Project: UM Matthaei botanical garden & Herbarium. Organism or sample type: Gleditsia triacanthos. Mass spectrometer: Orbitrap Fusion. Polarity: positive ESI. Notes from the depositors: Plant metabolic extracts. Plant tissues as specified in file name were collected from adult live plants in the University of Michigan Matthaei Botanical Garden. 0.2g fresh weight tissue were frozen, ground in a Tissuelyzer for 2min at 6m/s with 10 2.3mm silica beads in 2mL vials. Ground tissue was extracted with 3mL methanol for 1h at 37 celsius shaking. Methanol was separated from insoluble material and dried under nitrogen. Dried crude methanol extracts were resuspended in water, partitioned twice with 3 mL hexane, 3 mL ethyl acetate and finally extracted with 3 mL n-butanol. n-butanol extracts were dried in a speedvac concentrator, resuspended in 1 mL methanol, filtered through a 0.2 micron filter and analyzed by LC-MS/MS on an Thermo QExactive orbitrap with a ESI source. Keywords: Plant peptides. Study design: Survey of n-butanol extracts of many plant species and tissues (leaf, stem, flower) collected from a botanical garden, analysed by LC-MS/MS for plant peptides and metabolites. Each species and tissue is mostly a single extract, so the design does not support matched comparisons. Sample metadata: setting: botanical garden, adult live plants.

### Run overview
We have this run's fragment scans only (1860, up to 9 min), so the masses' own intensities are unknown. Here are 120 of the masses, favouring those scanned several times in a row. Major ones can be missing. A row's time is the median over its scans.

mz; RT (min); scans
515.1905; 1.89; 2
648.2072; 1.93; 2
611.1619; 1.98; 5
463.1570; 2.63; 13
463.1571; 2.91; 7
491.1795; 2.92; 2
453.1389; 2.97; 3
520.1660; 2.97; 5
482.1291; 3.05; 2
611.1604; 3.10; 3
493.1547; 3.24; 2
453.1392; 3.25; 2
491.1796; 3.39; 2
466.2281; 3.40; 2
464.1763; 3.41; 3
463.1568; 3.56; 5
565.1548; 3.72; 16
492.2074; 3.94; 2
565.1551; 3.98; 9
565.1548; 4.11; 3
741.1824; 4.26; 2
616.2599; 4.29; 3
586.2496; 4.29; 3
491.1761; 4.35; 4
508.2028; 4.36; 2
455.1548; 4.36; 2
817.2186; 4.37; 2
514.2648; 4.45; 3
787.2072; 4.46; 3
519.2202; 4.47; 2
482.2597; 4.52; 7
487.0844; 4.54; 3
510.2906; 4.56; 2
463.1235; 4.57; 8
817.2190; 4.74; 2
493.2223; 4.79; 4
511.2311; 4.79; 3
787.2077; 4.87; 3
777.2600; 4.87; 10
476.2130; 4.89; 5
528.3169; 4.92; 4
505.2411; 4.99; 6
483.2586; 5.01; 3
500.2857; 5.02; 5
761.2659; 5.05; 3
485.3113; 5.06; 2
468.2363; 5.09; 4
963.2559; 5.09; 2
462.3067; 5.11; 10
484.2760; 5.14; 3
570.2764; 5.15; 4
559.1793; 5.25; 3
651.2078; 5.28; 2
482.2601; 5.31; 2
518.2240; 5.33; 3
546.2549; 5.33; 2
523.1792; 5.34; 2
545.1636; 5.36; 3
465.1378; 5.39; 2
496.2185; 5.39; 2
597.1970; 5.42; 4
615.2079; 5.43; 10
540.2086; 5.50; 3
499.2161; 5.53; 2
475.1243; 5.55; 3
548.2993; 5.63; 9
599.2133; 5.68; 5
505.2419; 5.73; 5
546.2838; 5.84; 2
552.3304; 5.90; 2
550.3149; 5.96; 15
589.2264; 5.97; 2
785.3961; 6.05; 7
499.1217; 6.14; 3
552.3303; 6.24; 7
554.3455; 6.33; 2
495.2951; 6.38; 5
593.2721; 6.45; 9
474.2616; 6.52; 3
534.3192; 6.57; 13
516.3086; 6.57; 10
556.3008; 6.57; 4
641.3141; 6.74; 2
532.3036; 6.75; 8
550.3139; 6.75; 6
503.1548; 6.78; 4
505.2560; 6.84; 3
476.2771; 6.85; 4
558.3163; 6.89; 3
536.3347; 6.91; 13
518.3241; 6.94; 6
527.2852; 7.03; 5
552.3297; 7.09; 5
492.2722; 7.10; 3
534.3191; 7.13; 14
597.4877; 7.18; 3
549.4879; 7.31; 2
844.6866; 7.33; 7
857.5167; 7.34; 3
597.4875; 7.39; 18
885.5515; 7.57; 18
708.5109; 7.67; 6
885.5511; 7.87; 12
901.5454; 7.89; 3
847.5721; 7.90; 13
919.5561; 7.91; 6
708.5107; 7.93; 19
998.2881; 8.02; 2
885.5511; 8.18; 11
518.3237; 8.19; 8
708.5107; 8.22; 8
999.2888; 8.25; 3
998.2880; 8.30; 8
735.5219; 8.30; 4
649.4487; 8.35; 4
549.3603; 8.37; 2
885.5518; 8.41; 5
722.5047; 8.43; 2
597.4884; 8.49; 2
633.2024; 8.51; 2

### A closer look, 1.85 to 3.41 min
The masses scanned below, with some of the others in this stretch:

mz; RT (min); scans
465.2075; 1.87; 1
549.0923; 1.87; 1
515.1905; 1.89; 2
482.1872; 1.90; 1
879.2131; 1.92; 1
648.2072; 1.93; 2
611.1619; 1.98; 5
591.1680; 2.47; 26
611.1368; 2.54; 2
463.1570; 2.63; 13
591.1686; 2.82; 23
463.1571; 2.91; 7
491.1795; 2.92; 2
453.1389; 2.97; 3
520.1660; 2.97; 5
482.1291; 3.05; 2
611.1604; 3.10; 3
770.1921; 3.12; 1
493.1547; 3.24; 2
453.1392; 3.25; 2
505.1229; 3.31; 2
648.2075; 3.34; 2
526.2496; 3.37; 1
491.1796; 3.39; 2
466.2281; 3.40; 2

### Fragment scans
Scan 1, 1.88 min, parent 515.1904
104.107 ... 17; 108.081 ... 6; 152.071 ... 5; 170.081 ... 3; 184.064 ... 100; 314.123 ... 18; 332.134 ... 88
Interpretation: Small ions: 108.081 C7H10N+, 104.107 C5H14NO+. Possible markers: 104.107 (choline).

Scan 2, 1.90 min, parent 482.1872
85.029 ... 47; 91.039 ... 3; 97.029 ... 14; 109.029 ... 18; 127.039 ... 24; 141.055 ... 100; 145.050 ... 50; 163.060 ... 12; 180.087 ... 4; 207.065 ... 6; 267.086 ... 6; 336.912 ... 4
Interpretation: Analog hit: Orcinol gentiobioside | Cc1cc(O)cc(OC2OC(COC3OC(CO)C(O)C(O)C3O)C(O)C(O)C2O)c1 | [M+NH4]+ | delta +15.9949 | +O. Likely C19H28O13, observed as [M+NH4]+. Reads as an extra oxygen (hydroxylated or oxidized form). The scaffold is a hypothesis.
Assigned peaks:
- m/z 85.029 C4H5O2+
- m/z 97.029 C5H5O2+
- m/z 109.029 C6H5O2+
- m/z 127.039 C6H7O3+
- m/z 141.055 C7H9O3+
- m/z 145.050 C6H9O4+
- m/z 163.060 C6H11O5+
- m/z 207.065 C11H11O4+

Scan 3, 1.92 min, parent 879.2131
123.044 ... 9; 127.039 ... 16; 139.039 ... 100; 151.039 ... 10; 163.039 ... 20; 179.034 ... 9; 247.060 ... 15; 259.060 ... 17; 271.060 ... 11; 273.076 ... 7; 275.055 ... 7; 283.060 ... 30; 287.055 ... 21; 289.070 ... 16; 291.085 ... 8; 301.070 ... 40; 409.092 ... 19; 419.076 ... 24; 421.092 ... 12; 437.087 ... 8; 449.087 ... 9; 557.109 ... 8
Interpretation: Small ions: 127.039 C6H7O3+, 123.044 C7H7O2+.

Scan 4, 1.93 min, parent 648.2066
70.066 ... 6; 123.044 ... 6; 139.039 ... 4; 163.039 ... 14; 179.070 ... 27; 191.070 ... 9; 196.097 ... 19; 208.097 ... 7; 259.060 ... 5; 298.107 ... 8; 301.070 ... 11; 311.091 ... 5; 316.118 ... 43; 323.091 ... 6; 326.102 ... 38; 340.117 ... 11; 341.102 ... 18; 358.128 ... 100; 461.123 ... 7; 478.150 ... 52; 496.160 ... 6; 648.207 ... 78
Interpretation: C34H34NO12+; most likely C34H33NO12 as [M+H]+. No structure assigned.
Assigned peaks:
- m/z 70.066 C4H8N+
- m/z 123.044 C7H7O2+
- m/z 139.039 C7H7O3+
- m/z 163.039 C9H7O3+
- m/z 179.070 C10H11O3+
- m/z 191.070 C11H11O3+
- m/z 196.097 C10H14NO3+
- m/z 208.097 C11H14NO3+
- m/z 259.060 C14H11O5+
- m/z 298.107 C17H16NO4+
- m/z 301.070 C16H13O6+
- m/z 311.091 C18H15O5+
- m/z 316.118 C17H18NO5+
- m/z 323.091 C19H15O5+
- m/z 326.102 C18H16NO5+
- m/z 340.117 C19H18NO5+
- m/z 341.102 C19H17O6+
- m/z 358.128 C19H20NO6+
- m/z 461.123 C26H21O8+
- m/z 478.150 C26H24NO8+
- m/z 496.160 C26H26NO9+
- m/z 648.207 C34H34NO12+ precursor

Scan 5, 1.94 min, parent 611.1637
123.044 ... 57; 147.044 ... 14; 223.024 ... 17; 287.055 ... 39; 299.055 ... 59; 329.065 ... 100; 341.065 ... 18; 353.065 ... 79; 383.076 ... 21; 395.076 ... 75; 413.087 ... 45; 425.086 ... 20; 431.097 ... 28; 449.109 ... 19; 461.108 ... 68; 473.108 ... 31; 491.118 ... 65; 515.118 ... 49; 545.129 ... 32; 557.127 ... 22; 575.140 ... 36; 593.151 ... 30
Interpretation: Ion formula C27H31O16+; adduct and structure open.
Assigned peaks:
- m/z 123.044 C7H7O2+
- m/z 147.044 C9H7O2+
- m/z 223.024 C10H7O6+
- m/z 287.055 C15H11O6+
- m/z 299.055 C16H11O6+
- m/z 329.065 C17H13O7+
- m/z 341.065 C18H13O7+
- m/z 353.065 C19H13O7+
- m/z 383.076 C20H15O8+
- m/z 413.087 C21H17O9+
- m/z 431.097 C21H19O10+
- m/z 449.109 C21H21O11+
- m/z 461.108 C22H21O11+
- m/z 473.108 C23H21O11+
- m/z 491.118 C23H23O12+
- m/z 515.118 C25H23O12+
- m/z 545.129 C26H25O13+
- m/z 557.127 C27H25O13+ (3 H2O lost)
- m/z 575.140 C27H27O14+ (2 H2O lost)
- m/z 593.151 C27H29O15+ (H2O lost)

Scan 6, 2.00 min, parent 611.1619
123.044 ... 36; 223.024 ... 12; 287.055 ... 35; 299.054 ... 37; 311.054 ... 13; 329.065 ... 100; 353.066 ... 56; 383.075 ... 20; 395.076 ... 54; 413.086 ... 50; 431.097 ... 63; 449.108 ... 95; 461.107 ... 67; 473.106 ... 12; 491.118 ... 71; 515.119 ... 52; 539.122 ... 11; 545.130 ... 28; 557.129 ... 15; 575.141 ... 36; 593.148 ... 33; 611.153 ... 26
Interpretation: Ion formula C27H31O16+; adduct and structure open.
Assigned peaks:
- m/z 123.044 C7H7O2+
- m/z 223.024 C10H7O6+
- m/z 287.055 C15H11O6+
- m/z 299.054 C16H11O6+
- m/z 329.065 C17H13O7+
- m/z 353.066 C19H13O7+
- m/z 383.075 C20H15O8+
- m/z 413.086 C21H17O9+
- m/z 431.097 C21H19O10+
- m/z 449.108 C21H21O11+
- m/z 461.107 C22H21O11+
- m/z 473.106 C23H21O11+
- m/z 491.118 C23H23O12+
- m/z 515.119 C25H23O12+
- m/z 539.122 C27H23O12+
- m/z 545.130 C26H25O13+
- m/z 557.129 C27H25O13+ (3 H2O lost)
- m/z 575.141 C27H27O14+ (2 H2O lost)
- m/z 593.148 C27H29O15+ (H2O lost)

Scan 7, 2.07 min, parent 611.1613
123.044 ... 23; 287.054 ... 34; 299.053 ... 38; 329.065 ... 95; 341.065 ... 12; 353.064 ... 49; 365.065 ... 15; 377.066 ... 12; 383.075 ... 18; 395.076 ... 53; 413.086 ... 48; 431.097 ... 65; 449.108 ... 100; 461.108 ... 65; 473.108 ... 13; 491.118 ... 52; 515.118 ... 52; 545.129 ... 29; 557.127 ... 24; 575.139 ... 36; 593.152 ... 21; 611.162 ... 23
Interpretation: Ion formula C27H31O16+; adduct and structure open.
Assigned peaks:
- m/z 123.044 C7H7O2+
- m/z 287.054 C15H11O6+
- m/z 329.065 C17H13O7+
- m/z 413.086 C21H17O9+
- m/z 431.097 C21H19O10+
- m/z 449.108 C21H21O11+
- m/z 461.108 C22H21O11+
- m/z 473.108 C23H21O11+
- m/z 491.118 C23H23O12+
- m/z 515.118 C25H23O12+
- m/z 545.129 C26H25O13+
- m/z 575.139 C27H27O14+ (2 H2O lost)
- m/z 593.152 C27H29O15+ (H2O lost)
- m/z 611.162 C27H31O16+ precursor

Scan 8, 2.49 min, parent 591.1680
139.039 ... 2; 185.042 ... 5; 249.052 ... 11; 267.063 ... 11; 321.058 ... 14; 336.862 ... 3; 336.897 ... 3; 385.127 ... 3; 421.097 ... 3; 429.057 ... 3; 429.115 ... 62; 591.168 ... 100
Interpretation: Tentatively O=C(OCc1ccccc1)c1c(OC2OC(CO)C(O)C(O)C2O)cccc1OC1OC(CO)C(O)C(O)C1O or a related isomer (C26H32O14, [M+Na]+). Likely class: Organooxygen compounds.
Ranked candidates for C26H32O14 [M+Na]+:
- O=C(OCc1ccccc1)c1c(OC2OC(CO)C(O)C(O)C2O)cccc1OC1OC(CO)C(O)C(O)C1O 0.14
- O=C(OCc1ccccc1)c1cccc(OC2OC(CO)C(O)C(O)C2O)c1OC1OC(CO)C(O)C(O)C1O 0.11
- other 0.75
Assigned peaks:
- m/z 185.042 C6H10NaO5+
- m/z 249.052 C14H10NaO3+
- m/z 267.063 C14H12NaO4+
- m/z 321.058 C13H14NaO8+
- m/z 429.115 C20H22NaO9+
- m/z 591.168 C26H32NaO14+ precursor

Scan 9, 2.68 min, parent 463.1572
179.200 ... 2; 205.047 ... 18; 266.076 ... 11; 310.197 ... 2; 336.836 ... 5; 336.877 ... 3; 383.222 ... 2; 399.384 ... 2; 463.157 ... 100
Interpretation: [M+Na]+ of C21H28O10; best candidate, uncertain: COc1cc(C(O)C(CO)Oc2c(OC)cc(C(O)C(O)CO)cc2OC)ccc1O. This scan alone may not settle the call.
Ranked candidates for C21H28O10 [M+Na]+:
- COc1cc(C(O)C(CO)Oc2c(OC)cc(C(O)C(O)CO)cc2OC)ccc1O 0.55
- other 0.45
Assigned peaks:
- m/z 205.047 C9H10NaO4+
- m/z 266.076 C11H15NaO6+•
- m/z 463.157 C21H28NaO10+ precursor

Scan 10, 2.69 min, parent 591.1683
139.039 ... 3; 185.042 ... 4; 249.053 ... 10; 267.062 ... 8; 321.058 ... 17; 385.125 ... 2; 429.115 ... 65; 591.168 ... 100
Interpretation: Tentatively O=C(OCc1ccccc1)c1c(OC2OC(CO)C(O)C(O)C2O)cccc1OC1OC(CO)C(O)C(O)C1O or a related isomer (C26H32O14, [M+Na]+). Likely class: Organooxygen compounds.
Ranked candidates for C26H32O14 [M+Na]+:
- O=C(OCc1ccccc1)c1c(OC2OC(CO)C(O)C(O)C2O)cccc1OC1OC(CO)C(O)C(O)C1O 0.14
- O=C(OCc1ccccc1)c1cccc(OC2OC(CO)C(O)C(O)C2O)c1OC1OC(CO)C(O)C(O)C1O 0.11
- other 0.75
Assigned peaks:
- m/z 139.039 C7H7O3+
- m/z 185.042 C6H10NaO5+
- m/z 249.053 C14H10NaO3+
- m/z 267.062 C14H12NaO4+
- m/z 321.058 C13H14NaO8+
- m/z 429.115 C20H22NaO9+
- m/z 591.168 C26H32NaO14+ precursor

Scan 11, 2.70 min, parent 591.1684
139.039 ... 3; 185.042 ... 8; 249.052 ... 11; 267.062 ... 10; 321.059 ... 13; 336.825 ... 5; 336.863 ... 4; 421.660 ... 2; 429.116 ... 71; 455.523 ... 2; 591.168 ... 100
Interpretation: Tentatively O=C(OCc1ccccc1)c1c(OC2OC(CO)C(O)C(O)C2O)cccc1OC1OC(CO)C(O)C(O)C1O or a related isomer (C26H32O14, [M+Na]+). Likely class: Organooxygen compounds.
Ranked candidates for C26H32O14 [M+Na]+:
- O=C(OCc1ccccc1)c1c(OC2OC(CO)C(O)C(O)C2O)cccc1OC1OC(CO)C(O)C(O)C1O 0.14
- O=C(OCc1ccccc1)c1cccc(OC2OC(CO)C(O)C(O)C2O)c1OC1OC(CO)C(O)C(O)C1O 0.11
- other 0.75
Assigned peaks:
- m/z 185.042 C6H10NaO5+
- m/z 249.052 C14H10NaO3+
- m/z 267.062 C14H12NaO4+
- m/z 321.059 C13H14NaO8+
- m/z 429.116 C20H22NaO9+
- m/z 591.168 C26H32NaO14+ precursor

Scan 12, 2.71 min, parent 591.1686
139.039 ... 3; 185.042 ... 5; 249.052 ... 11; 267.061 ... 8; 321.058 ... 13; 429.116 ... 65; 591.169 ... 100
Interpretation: Tentatively O=C(OCc1ccccc1)c1c(OC2OC(CO)C(O)C(O)C2O)cccc1OC1OC(CO)C(O)C(O)C1O or a related isomer (C26H32O14, [M+Na]+).
Ranked candidates for C26H32O14 [M+Na]+:
- O=C(OCc1ccccc1)c1c(OC2OC(CO)C(O)C(O)C2O)cccc1OC1OC(CO)C(O)C(O)C1O 0.14
- O=C(OCc1ccccc1)c1cccc(OC2OC(CO)C(O)C(O)C2O)c1OC1OC(CO)C(O)C(O)C1O 0.11
- other 0.75
Assigned peaks:
- m/z 139.039 C7H7O3+
- m/z 185.042 C6H10NaO5+
- m/z 249.052 C14H10NaO3+
- m/z 321.058 C13H14NaO8+
- m/z 429.116 C20H22NaO9+
- m/z 591.169 C26H32NaO14+ precursor

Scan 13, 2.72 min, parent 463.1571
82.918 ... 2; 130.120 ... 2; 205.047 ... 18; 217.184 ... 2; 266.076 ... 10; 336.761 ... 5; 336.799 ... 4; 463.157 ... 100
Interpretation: Best ion formula, uncertain: C21H28NaO10+.
Assigned peaks:
- m/z 205.047 C9H10NaO4+
- m/z 266.076 C11H15NaO6+•
- m/z 463.157 C21H28NaO10+ precursor

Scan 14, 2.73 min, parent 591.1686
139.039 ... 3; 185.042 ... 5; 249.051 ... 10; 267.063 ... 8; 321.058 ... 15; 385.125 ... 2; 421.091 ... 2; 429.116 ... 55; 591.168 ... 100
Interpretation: Tentatively O=C(OCc1ccccc1)c1c(OC2OC(CO)C(O)C(O)C2O)cccc1OC1OC(CO)C(O)C(O)C1O or a related isomer (C26H32O14, [M+Na]+). Likely class: Organooxygen compounds.
Ranked candidates for C26H32O14 [M+Na]+:
- O=C(OCc1ccccc1)c1c(OC2OC(CO)C(O)C(O)C2O)cccc1OC1OC(CO)C(O)C(O)C1O 0.14
- O=C(OCc1ccccc1)c1cccc(OC2OC(CO)C(O)C(O)C2O)c1OC1OC(CO)C(O)C(O)C1O 0.11
- other 0.75
Assigned peaks:
- m/z 139.039 C7H7O3+
- m/z 185.042 C6H10NaO5+
- m/z 267.063 C14H12NaO4+
- m/z 321.058 C13H14NaO8+
- m/z 429.116 C20H22NaO9+
- m/z 591.168 C26H32NaO14+ precursor

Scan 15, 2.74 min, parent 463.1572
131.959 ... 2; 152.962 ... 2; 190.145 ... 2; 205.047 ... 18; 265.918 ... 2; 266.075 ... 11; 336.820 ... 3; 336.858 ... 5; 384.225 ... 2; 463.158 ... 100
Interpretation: Ion formula C21H28NaO10+; adduct and structure open. This scan alone may not settle the call.

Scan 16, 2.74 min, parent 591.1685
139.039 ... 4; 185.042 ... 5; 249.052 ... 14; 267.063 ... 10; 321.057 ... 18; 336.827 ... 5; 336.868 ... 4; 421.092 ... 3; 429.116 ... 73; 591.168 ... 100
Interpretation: Tentatively O=C(OCc1ccccc1)c1c(OC2OC(CO)C(O)C(O)C2O)cccc1OC1OC(CO)C(O)C(O)C1O or a related isomer (C26H32O14, [M+Na]+). Likely class: Organooxygen compounds.
Ranked candidates for C26H32O14 [M+Na]+:
- O=C(OCc1ccccc1)c1c(OC2OC(CO)C(O)C(O)C2O)cccc1OC1OC(CO)C(O)C(O)C1O 0.14
- O=C(OCc1ccccc1)c1cccc(OC2OC(CO)C(O)C(O)C2O)c1OC1OC(CO)C(O)C(O)C1O 0.11
- other 0.75
Assigned peaks:
- m/z 139.039 C7H7O3+
- m/z 185.042 C6H10NaO5+
- m/z 249.052 C14H10NaO3+
- m/z 267.063 C14H12NaO4+
- m/z 321.057 C13H14NaO8+
- m/z 429.116 C20H22NaO9+
- m/z 591.168 C26H32NaO14+ precursor

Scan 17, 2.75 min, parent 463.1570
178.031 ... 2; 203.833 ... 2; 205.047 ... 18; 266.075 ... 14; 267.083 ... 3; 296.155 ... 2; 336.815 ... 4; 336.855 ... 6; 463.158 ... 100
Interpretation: Ion formula C21H28NaO10+; adduct and structure open. This scan alone may not settle the call.

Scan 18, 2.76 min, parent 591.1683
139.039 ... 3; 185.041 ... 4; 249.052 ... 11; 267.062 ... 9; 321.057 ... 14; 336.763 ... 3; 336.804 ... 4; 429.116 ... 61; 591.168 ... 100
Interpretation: Tentatively O=C(OCc1ccccc1)c1c(OC2OC(CO)C(O)C(O)C2O)cccc1OC1OC(CO)C(O)C(O)C1O or a related isomer (C26H32O14, [M+Na]+). Likely class: Organooxygen compounds.
Ranked candidates for C26H32O14 [M+Na]+:
- O=C(OCc1ccccc1)c1c(OC2OC(CO)C(O)C(O)C2O)cccc1OC1OC(CO)C(O)C(O)C1O 0.14
- O=C(OCc1ccccc1)c1cccc(OC2OC(CO)C(O)C(O)C2O)c1OC1OC(CO)C(O)C(O)C1O 0.11
- other 0.75
Assigned peaks:
- m/z 139.039 C7H7O3+
- m/z 185.041 C6H10NaO5+
- m/z 249.052 C14H10NaO3+
- m/z 267.062 C14H12NaO4+
- m/z 429.116 C20H22NaO9+
- m/z 591.168 C26H32NaO14+ precursor

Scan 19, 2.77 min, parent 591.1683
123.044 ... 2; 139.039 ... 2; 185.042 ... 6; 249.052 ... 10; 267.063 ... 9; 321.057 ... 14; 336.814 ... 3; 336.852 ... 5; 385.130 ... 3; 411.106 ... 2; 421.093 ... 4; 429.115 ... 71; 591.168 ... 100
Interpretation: Tentatively O=C(OCc1ccccc1)c1c(OC2OC(CO)C(O)C(O)C2O)cccc1OC1OC(CO)C(O)C(O)C1O or a related isomer (C26H32O14, [M+Na]+). Likely class: Organooxygen compounds.
Ranked candidates for C26H32O14 [M+Na]+:
- O=C(OCc1ccccc1)c1c(OC2OC(CO)C(O)C(O)C2O)cccc1OC1OC(CO)C(O)C(O)C1O 0.14
- O=C(OCc1ccccc1)c1cccc(OC2OC(CO)C(O)C(O)C2O)c1OC1OC(CO)C(O)C(O)C1O 0.11
- other 0.75
Assigned peaks:
- m/z 185.042 C6H10NaO5+
- m/z 249.052 C14H10NaO3+
- m/z 267.063 C14H12NaO4+
- m/z 321.057 C13H14NaO8+
- m/z 421.093 C23H17O8+
- m/z 429.115 C20H22NaO9+
- m/z 591.168 C26H32NaO14+ precursor

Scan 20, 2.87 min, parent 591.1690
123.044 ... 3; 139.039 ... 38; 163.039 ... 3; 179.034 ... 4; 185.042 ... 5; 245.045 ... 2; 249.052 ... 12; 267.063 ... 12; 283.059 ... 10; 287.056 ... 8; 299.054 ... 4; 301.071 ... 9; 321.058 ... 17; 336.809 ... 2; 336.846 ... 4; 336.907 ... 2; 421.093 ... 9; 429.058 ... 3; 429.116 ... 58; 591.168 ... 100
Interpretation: C26H32NaO14+; most likely C26H32O14 as [M+Na]+. No structure assigned. Likely class: Organooxygen compounds.
Ranked candidates for C26H32O14 [M+Na]+:
- O=C(OCc1ccccc1)c1c(OC2OC(CO)C(O)C(O)C2O)cccc1OC1OC(CO)C(O)C(O)C1O 0.13
- O=C(OCc1ccccc1)c1cccc(OC2OC(CO)C(O)C(O)C2O)c1OC1OC(CO)C(O)C(O)C1O 0.11
- other 0.76
Assigned peaks:
- m/z 123.044 C7H7O2+
- m/z 139.039 C7H7O3+
- m/z 163.039 C9H7O3+
- m/z 179.034 C9H7O4+
- m/z 185.042 C6H10NaO5+
- m/z 249.052 C14H10NaO3+
- m/z 267.063 C14H12NaO4+
- m/z 283.059 C14H12NaO5+
- m/z 287.056 C15H11O6+
- m/z 299.054 C14H12NaO6+
- m/z 301.071 C16H13O6+
- m/z 321.058 C13H14NaO8+
- m/z 421.093 C23H17O8+
- m/z 429.116 C20H22NaO9+
- m/z 591.168 C26H32NaO14+ precursor

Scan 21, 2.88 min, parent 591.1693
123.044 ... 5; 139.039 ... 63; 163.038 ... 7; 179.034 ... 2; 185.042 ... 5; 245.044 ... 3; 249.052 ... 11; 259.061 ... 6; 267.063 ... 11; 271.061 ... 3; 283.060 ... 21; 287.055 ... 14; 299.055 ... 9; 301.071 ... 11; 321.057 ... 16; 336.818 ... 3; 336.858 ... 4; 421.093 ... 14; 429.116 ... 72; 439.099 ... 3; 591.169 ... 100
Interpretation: C26H32NaO14+; most likely C26H32O14 as [M+Na]+. No structure assigned.
Ranked candidates for C26H32O14 [M+Na]+:
- O=C(OCc1ccccc1)c1c(OC2OC(CO)C(O)C(O)C2O)cccc1OC1OC(CO)C(O)C(O)C1O 0.13
- O=C(OCc1ccccc1)c1cccc(OC2OC(CO)C(O)C(O)C2O)c1OC1OC(CO)C(O)C(O)C1O 0.04
- other 0.83
Assigned peaks:
- m/z 123.044 C7H7O2+
- m/z 139.039 C7H7O3+
- m/z 185.042 C6H10NaO5+
- m/z 249.052 C14H10NaO3+
- m/z 259.061 C14H11O5+
- m/z 267.063 C14H12NaO4+
- m/z 271.061 C15H11O5+
- m/z 283.060 C16H11O5+
- m/z 299.055 C16H11O6+
- m/z 301.071 C16H13O6+
- m/z 321.057 C13H14NaO8+
- m/z 421.093 C23H17O8+
- m/z 429.116 C20H22NaO9+
- m/z 439.099 C21H20NaO9+
- m/z 591.169 C26H32NaO14+ precursor

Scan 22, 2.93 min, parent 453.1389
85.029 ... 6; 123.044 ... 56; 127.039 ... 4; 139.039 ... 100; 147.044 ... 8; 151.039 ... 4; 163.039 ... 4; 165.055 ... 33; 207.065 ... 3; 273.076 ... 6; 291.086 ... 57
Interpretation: C21H25O11+; most likely C21H24O11 as [M+H]+. No structure assigned. Likely class: Flavonoids.
Ranked candidates for C21H24O11 [M+H]+:
- Catechin 7-O-glucopyranoside, OCC1OC(Oc2cc(O)c3c(c2)OC(c2ccc(O)c(O)c2)C(O)C3)C(O)C(O)C1O 0.50
- Catechin-5-O-glucoside, OCC1OC(Oc2cc(O)cc3c2CC(O)C(c2ccc(O)c(O)c2)O3)C(O)C(O)C1O 0.17
- Catechin 4'-O-glucopyranoside, OCC1OC(Oc2ccc(C3Oc4cc(O)cc(O)c4CC3O)cc2O)C(O)C(O)C1O 0.07
- Catechin 3'-glucoside, OCC1OC(Oc2cc(C3Oc4cc(O)cc(O)c4CC3O)ccc2O)C(O)C(O)C1O 0.05
- other 0.21
Assigned peaks:
- m/z 85.029 C4H5O2+
- m/z 123.044 C7H7O2+
- m/z 139.039 C7H7O3+
- m/z 147.044 C9H7O2+
- m/z 165.055 C9H9O3+
- m/z 273.076 C15H13O5+
- m/z 291.086 C15H15O6+

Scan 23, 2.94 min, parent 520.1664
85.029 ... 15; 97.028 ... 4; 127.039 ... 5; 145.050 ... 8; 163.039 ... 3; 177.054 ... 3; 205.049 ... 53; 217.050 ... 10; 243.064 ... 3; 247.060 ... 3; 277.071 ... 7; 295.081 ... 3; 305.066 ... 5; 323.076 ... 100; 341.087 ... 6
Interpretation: C21H30NO14+; most likely C21H26O14 as [M+NH4]+. No structure assigned.
Assigned peaks:
- m/z 85.029 C4H5O2+
- m/z 127.039 C6H7O3+
- m/z 145.050 C6H9O4+
- m/z 205.049 C11H9O4+
- m/z 217.050 C12H9O4+
- m/z 277.071 C14H13O6+
- m/z 323.076 C15H15O8+
- m/z 341.087 C15H17O9+

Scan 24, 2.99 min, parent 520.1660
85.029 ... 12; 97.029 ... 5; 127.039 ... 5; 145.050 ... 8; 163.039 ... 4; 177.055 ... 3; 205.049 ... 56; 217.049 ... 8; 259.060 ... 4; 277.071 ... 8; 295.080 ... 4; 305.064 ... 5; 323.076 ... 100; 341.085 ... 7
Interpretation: C21H30NO14+; most likely C21H26O14 as [M+NH4]+. No structure assigned.
Assigned peaks:
- m/z 85.029 C4H5O2+
- m/z 97.029 C5H5O2+
- m/z 127.039 C6H7O3+
- m/z 145.050 C6H9O4+
- m/z 163.039 C9H7O3+
- m/z 205.049 C11H9O4+
- m/z 217.049 C12H9O4+
- m/z 259.060 C14H11O5+
- m/z 277.071 C14H13O6+
- m/z 323.076 C15H15O8+

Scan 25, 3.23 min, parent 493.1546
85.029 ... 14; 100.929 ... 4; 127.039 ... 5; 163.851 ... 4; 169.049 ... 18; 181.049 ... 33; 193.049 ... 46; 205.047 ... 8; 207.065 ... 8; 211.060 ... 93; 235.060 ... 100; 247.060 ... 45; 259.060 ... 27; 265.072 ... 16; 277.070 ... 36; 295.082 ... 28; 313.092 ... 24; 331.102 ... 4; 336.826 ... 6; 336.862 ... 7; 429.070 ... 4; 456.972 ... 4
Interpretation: C20H29O14+; most likely C20H28O14 as [M+H]+. No structure assigned. Likely class: Organooxygen compounds.
Ranked candidates for C20H28O14 [M+H]+:
- CC(=O)c1c(O)cc(O)c(C2OC(CO)C(O)C(O)C2O)c1OC1OC(CO)C(O)C(O)C1O (in silico) 0.05
- CC(=O)c1c(O)cc(OC2OC(CO)C(O)C(O)C2O)c(C2OC(CO)C(O)C(O)C2O)c1O (in silico) 0.04
- CC(=O)c1c(OC2OC(CO)C(O)C(O)C2O)cc(O)c(C2OC(CO)C(O)C(O)C2O)c1O 0.03
- other 0.88
Assigned peaks:
- m/z 85.029 C4H5O2+
- m/z 127.039 C6H7O3+
- m/z 169.049 C8H9O4+
- m/z 181.049 C9H9O4+
- m/z 193.049 C10H9O4+
- m/z 207.065 C11H11O4+
- m/z 211.060 C10H11O5+
- m/z 235.060 C12H11O5+
- m/z 247.060 C13H11O5+
- m/z 259.060 C14H11O5+
- m/z 265.072 C13H13O6+
- m/z 295.082 C14H15O7+
- m/z 313.092 C14H17O8+
- m/z 331.102 C14H19O9+

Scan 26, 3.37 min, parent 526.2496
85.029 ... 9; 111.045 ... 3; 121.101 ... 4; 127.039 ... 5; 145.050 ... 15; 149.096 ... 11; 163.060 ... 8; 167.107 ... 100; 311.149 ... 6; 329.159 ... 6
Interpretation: C22H40NO13+; most likely C22H36O13 as [M+NH4]+. No structure assigned.
Assigned peaks:
- m/z 85.029 C4H5O2+
- m/z 127.039 C6H7O3+
- m/z 145.050 C6H9O4+
- m/z 149.096 C10H13O+
- m/z 163.060 C6H11O5+
- m/z 167.107 C10H15O2+
- m/z 329.159 C16H25O7+

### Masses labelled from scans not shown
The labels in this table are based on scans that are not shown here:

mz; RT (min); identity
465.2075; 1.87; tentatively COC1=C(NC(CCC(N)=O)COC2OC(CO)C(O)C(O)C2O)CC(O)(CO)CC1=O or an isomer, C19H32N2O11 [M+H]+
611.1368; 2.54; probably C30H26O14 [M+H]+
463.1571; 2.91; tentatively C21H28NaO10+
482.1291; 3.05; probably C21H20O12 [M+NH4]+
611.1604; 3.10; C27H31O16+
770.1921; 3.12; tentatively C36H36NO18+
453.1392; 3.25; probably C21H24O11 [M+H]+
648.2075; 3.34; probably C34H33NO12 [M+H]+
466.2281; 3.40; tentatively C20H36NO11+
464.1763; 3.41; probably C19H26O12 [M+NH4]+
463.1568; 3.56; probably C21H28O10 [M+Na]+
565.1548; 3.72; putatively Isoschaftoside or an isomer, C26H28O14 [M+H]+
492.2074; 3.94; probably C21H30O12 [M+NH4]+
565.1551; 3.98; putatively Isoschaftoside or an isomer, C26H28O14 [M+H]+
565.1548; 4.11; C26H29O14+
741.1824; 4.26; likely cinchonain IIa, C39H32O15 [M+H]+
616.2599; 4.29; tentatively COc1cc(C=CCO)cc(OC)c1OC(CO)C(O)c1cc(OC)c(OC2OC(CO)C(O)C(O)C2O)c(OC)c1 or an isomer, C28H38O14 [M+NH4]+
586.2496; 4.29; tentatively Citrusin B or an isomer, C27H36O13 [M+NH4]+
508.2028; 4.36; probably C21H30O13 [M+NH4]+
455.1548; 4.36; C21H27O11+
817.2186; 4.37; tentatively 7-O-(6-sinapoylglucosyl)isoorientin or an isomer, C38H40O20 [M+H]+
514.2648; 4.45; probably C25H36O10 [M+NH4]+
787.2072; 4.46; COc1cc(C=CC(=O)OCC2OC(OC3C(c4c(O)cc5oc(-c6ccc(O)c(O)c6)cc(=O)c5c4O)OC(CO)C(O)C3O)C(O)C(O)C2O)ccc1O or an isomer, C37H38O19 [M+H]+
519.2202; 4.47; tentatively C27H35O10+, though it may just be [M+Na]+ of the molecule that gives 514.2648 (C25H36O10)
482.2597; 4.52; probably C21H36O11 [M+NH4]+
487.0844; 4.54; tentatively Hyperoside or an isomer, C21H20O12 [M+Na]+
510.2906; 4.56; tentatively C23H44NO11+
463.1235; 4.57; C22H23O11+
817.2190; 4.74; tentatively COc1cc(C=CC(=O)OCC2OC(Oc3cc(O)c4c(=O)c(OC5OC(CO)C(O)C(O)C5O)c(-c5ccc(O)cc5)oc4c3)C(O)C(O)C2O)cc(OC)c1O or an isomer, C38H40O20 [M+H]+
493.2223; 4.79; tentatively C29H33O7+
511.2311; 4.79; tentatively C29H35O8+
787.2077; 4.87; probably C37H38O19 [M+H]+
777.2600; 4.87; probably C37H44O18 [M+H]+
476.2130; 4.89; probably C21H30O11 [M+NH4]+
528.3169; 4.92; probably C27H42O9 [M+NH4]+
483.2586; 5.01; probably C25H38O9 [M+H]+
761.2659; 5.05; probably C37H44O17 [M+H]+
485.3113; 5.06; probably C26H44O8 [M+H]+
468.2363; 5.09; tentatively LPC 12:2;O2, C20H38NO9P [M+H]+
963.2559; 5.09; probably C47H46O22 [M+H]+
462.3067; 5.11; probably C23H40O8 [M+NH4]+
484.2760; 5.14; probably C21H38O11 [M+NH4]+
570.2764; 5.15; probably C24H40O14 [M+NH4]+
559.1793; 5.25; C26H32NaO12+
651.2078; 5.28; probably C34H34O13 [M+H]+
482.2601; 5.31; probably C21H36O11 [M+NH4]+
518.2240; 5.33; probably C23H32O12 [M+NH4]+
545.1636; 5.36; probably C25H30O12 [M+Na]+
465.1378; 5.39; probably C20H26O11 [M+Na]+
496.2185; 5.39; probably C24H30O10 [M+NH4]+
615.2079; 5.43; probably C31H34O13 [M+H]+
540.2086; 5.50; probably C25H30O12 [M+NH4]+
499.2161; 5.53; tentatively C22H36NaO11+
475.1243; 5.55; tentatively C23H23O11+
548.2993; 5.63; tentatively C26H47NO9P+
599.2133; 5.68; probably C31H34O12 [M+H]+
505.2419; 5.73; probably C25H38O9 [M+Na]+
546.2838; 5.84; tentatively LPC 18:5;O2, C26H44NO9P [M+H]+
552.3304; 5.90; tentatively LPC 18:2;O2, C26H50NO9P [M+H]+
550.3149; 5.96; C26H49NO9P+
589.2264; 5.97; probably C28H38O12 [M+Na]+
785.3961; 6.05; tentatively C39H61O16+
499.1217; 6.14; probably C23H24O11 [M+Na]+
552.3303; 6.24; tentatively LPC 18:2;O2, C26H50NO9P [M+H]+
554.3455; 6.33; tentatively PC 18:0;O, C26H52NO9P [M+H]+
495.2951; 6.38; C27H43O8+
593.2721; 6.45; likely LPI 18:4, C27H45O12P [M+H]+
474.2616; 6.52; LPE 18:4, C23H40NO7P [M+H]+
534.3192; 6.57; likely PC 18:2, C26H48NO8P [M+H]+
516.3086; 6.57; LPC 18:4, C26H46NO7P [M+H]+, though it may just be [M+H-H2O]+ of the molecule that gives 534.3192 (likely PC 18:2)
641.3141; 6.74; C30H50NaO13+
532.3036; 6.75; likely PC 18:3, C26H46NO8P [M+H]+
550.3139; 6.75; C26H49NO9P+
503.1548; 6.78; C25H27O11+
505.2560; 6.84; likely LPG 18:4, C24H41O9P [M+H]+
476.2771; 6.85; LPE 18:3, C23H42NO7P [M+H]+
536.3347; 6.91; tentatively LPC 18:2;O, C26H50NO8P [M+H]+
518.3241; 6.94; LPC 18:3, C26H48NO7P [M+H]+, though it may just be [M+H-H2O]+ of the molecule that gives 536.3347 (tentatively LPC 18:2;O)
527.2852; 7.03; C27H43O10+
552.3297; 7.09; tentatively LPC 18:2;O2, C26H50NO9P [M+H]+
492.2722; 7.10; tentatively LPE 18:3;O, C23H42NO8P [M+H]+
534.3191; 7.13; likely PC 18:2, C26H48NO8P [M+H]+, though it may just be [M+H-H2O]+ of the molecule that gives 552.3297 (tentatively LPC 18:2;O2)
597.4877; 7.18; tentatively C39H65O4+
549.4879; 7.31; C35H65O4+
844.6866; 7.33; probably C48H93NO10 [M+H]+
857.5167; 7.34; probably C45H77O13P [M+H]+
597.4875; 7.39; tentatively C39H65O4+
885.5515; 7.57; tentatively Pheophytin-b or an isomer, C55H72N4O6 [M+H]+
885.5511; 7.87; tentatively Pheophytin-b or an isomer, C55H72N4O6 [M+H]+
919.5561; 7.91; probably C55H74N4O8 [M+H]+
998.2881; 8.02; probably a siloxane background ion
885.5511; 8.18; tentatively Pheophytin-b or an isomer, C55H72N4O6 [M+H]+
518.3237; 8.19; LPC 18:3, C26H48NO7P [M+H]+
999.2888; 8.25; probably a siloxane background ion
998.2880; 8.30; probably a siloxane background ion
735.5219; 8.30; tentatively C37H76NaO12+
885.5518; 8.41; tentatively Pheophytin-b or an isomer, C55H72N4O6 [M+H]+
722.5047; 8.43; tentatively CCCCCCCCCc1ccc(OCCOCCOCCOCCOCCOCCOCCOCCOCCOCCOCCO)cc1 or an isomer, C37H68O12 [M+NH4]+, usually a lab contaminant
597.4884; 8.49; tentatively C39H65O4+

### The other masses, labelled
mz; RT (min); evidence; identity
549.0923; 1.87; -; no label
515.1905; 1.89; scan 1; no label
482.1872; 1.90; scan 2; probably C19H28O13 [M+NH4]+
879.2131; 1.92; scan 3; no label
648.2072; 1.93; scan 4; probably C34H33NO12 [M+H]+
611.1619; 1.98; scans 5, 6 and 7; C27H31O16+
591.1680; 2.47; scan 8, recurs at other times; tentatively O=C(OCc1ccccc1)c1c(OC2OC(CO)C(O)C(O)C2O)cccc1OC1OC(CO)C(O)C(O)C1O or an isomer, C26H32O14 [M+Na]+ (perhaps background, or a peak's tail)
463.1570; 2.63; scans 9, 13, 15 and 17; tentatively COc1cc(C(O)C(CO)Oc2c(OC)cc(C(O)C(O)CO)cc2OC)ccc1O, C21H28O10 [M+Na]+
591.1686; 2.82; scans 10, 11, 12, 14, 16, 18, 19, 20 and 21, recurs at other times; tentatively O=C(OCc1ccccc1)c1c(OC2OC(CO)C(O)C(O)C2O)cccc1OC1OC(CO)C(O)C(O)C1O or an isomer, C26H32O14 [M+Na]+ (perhaps background, or a peak's tail)
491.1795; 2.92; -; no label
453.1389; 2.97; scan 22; probably C21H24O11 [M+H]+
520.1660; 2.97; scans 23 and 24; probably C21H26O14 [M+NH4]+
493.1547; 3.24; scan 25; probably C20H28O14 [M+H]+
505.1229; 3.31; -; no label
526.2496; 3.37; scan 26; probably C22H36O13 [M+NH4]+
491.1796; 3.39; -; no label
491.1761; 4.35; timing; probably [M+H]+ of the molecule that gives 508.2028 (C21H30O13)
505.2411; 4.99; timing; probably [M+Na]+ of the molecule that gives 483.2586 (C25H38O9)
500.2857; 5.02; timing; probably [M+NH4]+ of the molecule that gives 483.2586 (C25H38O9)
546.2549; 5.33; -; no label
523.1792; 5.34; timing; probably [M+Na]+ of the molecule that gives 518.2240 (C23H32O12)
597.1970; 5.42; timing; probably [M+H-H2O]+ of the molecule that gives 615.2079 (C31H34O13)
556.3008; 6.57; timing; probably [M+Na]+ of the molecule that gives 534.3192 (likely PC 18:2)
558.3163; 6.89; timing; probably [M+Na]+ of the molecule that gives 536.3347 (tentatively LPC 18:2;O)
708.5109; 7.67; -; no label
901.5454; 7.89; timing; probably [M+H-H2O]+ of the molecule that gives 919.5561 (C55H74N4O8)
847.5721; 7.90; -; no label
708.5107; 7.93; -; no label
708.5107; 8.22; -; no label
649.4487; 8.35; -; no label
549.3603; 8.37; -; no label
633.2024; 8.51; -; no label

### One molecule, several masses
- At 4.36 min, 2 masses probably come from one molecule, C21H30O13: 508.2028 [M+NH4]+ and 491.1761 [M+H]+.
- At 5.01 min, 3 masses probably come from one molecule, C25H38O9: 483.2586 [M+H]+, 505.2411 [M+Na]+ and 500.2857 [M+NH4]+.
- At 5.33 min, 2 masses probably come from one molecule, C23H32O12: 518.2240 [M+NH4]+ and 523.1792 [M+Na]+.
- At 5.43 min, 2 masses probably come from one molecule, C31H34O13: 615.2079 [M+H]+ and 597.1970 [M+H-H2O]+.
- At 6.57 min, 2 masses probably come from one molecule, likely PC 18:2 (C26H48NO8P): 534.3192 [M+H]+ and 556.3008 [M+Na]+.
- At 6.91 min, 2 masses probably come from one molecule, tentatively LPC 18:2;O (C26H50NO8P): 536.3347 [M+H]+ and 558.3163 [M+Na]+.
- At 7.91 min, 2 masses probably come from one molecule, C55H74N4O8: 919.5561 [M+H]+ and 901.5454 [M+H-H2O]+.